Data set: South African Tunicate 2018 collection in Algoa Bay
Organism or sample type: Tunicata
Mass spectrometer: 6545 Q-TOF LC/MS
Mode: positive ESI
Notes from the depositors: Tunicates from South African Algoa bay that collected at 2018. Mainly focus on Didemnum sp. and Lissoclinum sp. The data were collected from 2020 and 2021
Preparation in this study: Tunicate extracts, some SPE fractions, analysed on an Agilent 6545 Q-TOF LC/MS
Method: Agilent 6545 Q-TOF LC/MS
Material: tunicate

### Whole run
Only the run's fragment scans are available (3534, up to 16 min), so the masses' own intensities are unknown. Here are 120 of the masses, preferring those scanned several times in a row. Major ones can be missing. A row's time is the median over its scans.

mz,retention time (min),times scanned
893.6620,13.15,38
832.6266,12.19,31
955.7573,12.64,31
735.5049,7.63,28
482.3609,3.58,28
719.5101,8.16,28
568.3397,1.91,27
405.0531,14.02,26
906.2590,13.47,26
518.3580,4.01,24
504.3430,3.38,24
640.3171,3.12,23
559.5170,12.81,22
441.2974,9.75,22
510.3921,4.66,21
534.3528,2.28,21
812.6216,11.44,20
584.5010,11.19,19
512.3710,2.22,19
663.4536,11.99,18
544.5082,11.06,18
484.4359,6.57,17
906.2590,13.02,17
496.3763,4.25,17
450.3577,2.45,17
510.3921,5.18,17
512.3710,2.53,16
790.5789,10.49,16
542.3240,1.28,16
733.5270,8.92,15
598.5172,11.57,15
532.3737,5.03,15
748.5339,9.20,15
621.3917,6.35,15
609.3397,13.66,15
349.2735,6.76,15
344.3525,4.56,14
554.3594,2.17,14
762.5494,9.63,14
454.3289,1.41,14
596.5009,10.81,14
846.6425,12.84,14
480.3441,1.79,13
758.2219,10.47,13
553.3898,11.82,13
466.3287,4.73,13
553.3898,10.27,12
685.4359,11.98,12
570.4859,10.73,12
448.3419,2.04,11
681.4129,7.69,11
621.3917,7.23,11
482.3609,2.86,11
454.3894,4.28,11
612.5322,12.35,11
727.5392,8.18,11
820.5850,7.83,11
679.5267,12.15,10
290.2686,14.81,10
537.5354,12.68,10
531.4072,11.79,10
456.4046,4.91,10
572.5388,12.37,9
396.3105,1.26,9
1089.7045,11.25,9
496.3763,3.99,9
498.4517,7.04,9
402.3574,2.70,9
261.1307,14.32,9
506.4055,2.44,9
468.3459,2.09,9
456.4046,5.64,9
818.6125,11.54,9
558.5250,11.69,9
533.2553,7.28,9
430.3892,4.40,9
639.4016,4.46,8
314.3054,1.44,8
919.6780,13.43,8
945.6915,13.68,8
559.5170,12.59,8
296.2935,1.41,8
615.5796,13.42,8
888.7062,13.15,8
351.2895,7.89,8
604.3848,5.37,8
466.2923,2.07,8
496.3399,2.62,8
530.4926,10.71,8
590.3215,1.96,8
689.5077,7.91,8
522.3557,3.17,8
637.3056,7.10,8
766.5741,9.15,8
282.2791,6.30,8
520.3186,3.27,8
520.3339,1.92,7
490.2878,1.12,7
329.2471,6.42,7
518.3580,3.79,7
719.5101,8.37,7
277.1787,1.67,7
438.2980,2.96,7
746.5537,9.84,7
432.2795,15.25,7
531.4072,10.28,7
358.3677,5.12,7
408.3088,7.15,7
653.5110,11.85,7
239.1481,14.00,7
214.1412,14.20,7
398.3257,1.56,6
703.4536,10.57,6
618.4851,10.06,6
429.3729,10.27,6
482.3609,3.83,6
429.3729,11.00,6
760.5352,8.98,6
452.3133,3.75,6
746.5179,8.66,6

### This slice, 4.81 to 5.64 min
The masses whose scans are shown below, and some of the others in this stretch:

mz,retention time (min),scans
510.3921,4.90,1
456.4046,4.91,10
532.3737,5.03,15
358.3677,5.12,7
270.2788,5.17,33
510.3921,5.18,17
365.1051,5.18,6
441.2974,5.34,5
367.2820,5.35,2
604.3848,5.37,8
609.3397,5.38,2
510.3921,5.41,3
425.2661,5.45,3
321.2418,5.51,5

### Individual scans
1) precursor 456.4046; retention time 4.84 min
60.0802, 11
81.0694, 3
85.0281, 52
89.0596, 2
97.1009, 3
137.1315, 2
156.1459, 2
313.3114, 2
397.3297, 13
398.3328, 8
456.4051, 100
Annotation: Assigned ions: 397.3297 C24H45O4+, 85.0281 C4H5O2+. [M+H]+ of CAR 20:0, C27H53NO4 (rule-based lipid annotation).

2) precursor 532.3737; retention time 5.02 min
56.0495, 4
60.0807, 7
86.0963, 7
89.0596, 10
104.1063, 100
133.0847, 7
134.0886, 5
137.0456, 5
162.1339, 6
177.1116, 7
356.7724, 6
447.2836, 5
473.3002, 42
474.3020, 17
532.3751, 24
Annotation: Fragment formulas: 473.3002 C23H47NaO6P+, 104.1063 C5H14NO+, 86.0963 C5H12N+. [M+Na]+ of C26H56NO6P. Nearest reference: LPC O-18:0; the fit is partial.

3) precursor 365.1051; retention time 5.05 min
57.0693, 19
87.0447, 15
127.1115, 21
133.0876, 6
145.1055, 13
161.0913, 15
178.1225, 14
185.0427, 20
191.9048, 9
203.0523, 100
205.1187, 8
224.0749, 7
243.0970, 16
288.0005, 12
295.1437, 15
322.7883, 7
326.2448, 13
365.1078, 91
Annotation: Losses from the precursor: C6H10O5 to 203.0523. By mass alone: 161.0913 C6H13N2O3+, 127.1115 C8H15O+, 57.0693 C4H9+.

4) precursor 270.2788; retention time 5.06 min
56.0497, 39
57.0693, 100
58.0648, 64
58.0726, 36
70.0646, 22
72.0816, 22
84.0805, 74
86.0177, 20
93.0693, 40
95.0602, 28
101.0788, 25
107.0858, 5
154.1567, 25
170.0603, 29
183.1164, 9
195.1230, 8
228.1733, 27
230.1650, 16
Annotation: The ion is C17H36NO+.

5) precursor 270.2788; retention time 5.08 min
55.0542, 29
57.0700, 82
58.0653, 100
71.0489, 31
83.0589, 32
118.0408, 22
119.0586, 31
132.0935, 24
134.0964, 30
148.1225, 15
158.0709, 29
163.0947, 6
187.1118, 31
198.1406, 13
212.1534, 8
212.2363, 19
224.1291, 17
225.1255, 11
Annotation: Assigned ions: 71.0489 C4H7O+, 58.0653 C3H8N+, 57.0700 C4H9+. The ion is C17H36NO+.

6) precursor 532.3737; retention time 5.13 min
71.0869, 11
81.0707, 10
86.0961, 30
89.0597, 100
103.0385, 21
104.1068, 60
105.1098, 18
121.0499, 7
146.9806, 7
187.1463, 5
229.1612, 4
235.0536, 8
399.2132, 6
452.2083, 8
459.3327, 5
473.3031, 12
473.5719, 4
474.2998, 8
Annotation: Fragments: 104.1068 C5H14NO+, 86.0961 C5H12N+. The ion is C26H56NNaO6P+.

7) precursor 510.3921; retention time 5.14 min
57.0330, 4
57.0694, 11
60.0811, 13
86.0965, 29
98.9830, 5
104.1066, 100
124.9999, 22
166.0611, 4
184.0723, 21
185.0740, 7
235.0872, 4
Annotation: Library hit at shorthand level: LPC O-18:0 | C26H56NO6P | [M+H]+.

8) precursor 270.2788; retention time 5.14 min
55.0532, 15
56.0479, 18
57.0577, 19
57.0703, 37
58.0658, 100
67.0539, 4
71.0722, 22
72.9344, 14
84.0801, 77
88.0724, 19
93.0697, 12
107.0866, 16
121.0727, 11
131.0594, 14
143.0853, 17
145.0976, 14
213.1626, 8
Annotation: The ion is C17H36NO+.

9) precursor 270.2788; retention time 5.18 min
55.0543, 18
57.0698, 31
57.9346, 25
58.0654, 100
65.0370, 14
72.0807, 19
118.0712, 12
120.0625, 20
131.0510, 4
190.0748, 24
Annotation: Assigned ions: 72.0807 C4H10N+, 58.0654 C3H8N+, 57.0698 C4H9+, 55.0543 C4H7+. The ion is C17H36NO+.

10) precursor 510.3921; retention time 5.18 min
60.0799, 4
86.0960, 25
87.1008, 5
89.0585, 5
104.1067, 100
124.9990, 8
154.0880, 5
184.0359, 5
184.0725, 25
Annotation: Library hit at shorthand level: LPC O-18:0 | C26H56NO6P | [M+H]+.

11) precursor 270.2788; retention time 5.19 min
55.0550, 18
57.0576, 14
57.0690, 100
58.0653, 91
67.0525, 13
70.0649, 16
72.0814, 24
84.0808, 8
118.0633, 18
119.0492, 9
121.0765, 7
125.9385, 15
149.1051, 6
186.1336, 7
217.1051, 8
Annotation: The ion is C17H36NO+.

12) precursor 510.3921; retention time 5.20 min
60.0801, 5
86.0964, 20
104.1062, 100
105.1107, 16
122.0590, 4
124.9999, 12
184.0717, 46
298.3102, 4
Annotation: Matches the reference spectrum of LPC O-18:0: C26H56NO6P, ion [M+H]+.

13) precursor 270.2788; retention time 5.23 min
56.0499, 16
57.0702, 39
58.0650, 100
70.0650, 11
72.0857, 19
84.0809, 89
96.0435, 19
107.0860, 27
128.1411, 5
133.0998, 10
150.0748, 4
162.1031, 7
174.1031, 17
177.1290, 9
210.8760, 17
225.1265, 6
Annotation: Assigned ions: 84.0809 C5H10N+, 58.0650 C3H8N+, 57.0702 C4H9+. The ion is C17H36NO+.

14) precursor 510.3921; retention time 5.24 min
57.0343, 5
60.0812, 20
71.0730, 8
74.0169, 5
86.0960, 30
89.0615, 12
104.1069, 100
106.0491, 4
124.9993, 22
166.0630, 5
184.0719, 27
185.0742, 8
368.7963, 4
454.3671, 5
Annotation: Level 3: C26H56NO6P | [M+H]+ | LPC O-18:0 or isomer.

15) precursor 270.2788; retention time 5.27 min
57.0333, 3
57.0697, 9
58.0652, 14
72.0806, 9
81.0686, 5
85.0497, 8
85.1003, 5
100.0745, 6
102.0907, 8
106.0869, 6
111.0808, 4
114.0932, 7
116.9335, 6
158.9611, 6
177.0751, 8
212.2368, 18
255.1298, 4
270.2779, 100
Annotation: The ion is C17H36NO+. May be an in-source fragment.

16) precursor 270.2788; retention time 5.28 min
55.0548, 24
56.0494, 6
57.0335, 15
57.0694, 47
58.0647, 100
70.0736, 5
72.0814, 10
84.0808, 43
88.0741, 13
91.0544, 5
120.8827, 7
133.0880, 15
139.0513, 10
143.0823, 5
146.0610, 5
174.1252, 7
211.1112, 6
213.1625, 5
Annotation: Fragment formulas: 84.0808 C5H10N+, 72.0814 C4H10N+, 58.0647 C3H8N+, 57.0694 C4H9+, 57.0335 C3H5O+, 55.0548 C4H7+. The ion is C17H36NO+. May be an in-source fragment.

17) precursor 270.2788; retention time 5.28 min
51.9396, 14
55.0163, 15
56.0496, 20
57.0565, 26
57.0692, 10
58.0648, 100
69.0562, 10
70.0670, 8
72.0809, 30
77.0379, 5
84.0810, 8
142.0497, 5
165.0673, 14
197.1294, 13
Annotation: Assigned product ions: 72.0809 C4H10N+, 58.0648 C3H8N+, 56.0496 C3H6N+. The ion is C17H36NO+. May be an in-source fragment.

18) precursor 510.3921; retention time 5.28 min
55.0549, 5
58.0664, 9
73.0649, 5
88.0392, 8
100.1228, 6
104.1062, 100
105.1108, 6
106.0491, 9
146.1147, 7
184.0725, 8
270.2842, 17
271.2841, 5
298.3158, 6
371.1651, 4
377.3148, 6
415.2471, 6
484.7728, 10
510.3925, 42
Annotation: Likely formula C26H56NO6P ([M+H]+, ion C26H57NO6P+).

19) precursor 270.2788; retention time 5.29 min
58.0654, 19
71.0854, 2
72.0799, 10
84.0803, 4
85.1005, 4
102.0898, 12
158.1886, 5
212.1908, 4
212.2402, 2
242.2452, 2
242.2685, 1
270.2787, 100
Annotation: The ion is C17H36NO+. May be an in-source fragment.

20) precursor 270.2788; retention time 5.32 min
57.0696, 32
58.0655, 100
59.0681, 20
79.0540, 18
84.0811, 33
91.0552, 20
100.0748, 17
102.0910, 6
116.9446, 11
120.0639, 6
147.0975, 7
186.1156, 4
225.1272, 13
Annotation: The ion is C17H36NO+.

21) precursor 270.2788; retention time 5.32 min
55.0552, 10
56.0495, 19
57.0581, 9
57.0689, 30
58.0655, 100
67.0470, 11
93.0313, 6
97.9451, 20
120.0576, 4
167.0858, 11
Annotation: Likely formula C17H35NO ([M+H]+, ion C17H36NO+).
Possible structures for C17H35NO [M+H]+ (probability): 4-tridecylmorpholine, CCCCCCCCCCCCCN1CCOCC1, p=0.37 | other, p=0.63

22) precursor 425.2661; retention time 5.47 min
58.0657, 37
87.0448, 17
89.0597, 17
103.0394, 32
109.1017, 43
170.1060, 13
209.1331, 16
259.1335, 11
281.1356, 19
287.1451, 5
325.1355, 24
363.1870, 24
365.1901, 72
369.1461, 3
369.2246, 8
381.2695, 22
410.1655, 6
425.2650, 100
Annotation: Tentative composition C25H38NaO4+. Another ion of the same compound would help confirm this.

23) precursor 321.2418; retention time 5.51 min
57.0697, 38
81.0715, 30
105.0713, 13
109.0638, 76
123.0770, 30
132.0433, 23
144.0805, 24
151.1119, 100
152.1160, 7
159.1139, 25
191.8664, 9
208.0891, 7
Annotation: The ion is C20H33O3+.

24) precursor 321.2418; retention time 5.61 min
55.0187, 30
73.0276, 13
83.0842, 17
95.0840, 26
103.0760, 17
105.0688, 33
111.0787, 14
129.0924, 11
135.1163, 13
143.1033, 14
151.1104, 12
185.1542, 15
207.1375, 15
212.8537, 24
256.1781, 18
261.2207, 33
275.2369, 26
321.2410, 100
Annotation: Likely formula C20H32O3 ([M+H]+, ion C20H33O3+).

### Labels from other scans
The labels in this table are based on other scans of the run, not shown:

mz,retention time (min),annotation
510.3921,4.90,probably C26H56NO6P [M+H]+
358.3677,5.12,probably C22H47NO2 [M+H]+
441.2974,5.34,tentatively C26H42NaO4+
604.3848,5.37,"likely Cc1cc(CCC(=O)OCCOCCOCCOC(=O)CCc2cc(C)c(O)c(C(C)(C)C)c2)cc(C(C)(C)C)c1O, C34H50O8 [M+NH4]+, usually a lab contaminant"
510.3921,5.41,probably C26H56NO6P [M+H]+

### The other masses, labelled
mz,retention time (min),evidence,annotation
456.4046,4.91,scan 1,"CAR 20:0, C27H53NO4 [M+H]+"
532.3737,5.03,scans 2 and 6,"tentatively LPC O-18:0 or an isomer, C26H56NO6P [M+Na]+"
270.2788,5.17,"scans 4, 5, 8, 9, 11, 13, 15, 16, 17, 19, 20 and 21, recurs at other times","probably C17H35NO [M+H]+ (perhaps background, or a peak's tail)"
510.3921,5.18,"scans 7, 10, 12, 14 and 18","putatively LPC O-18:0, C26H56NO6P [M+H]+"
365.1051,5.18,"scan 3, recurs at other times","unlabelled (perhaps background, or a peak's tail)"
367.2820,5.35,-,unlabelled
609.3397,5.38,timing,"probably [M+Na]+ of the molecule that gives 604.3848 (C34H50O8), usually a lab contaminant"
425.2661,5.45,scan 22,tentatively C25H38NaO4+
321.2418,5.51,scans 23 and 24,probably C20H32O3 [M+H]+

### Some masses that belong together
- At 5.37 min, 2 masses probably come from one molecule, likely Cc1cc(CCC(=O)OCCOCCOCCOC(=O)CCc2cc(C)c(O)c(C(C)(C)C)c2)cc(C(C)(C)C)c1O (C34H50O8), usually a lab contaminant: 604.3848 [M+NH4]+ and 609.3397 [M+Na]+.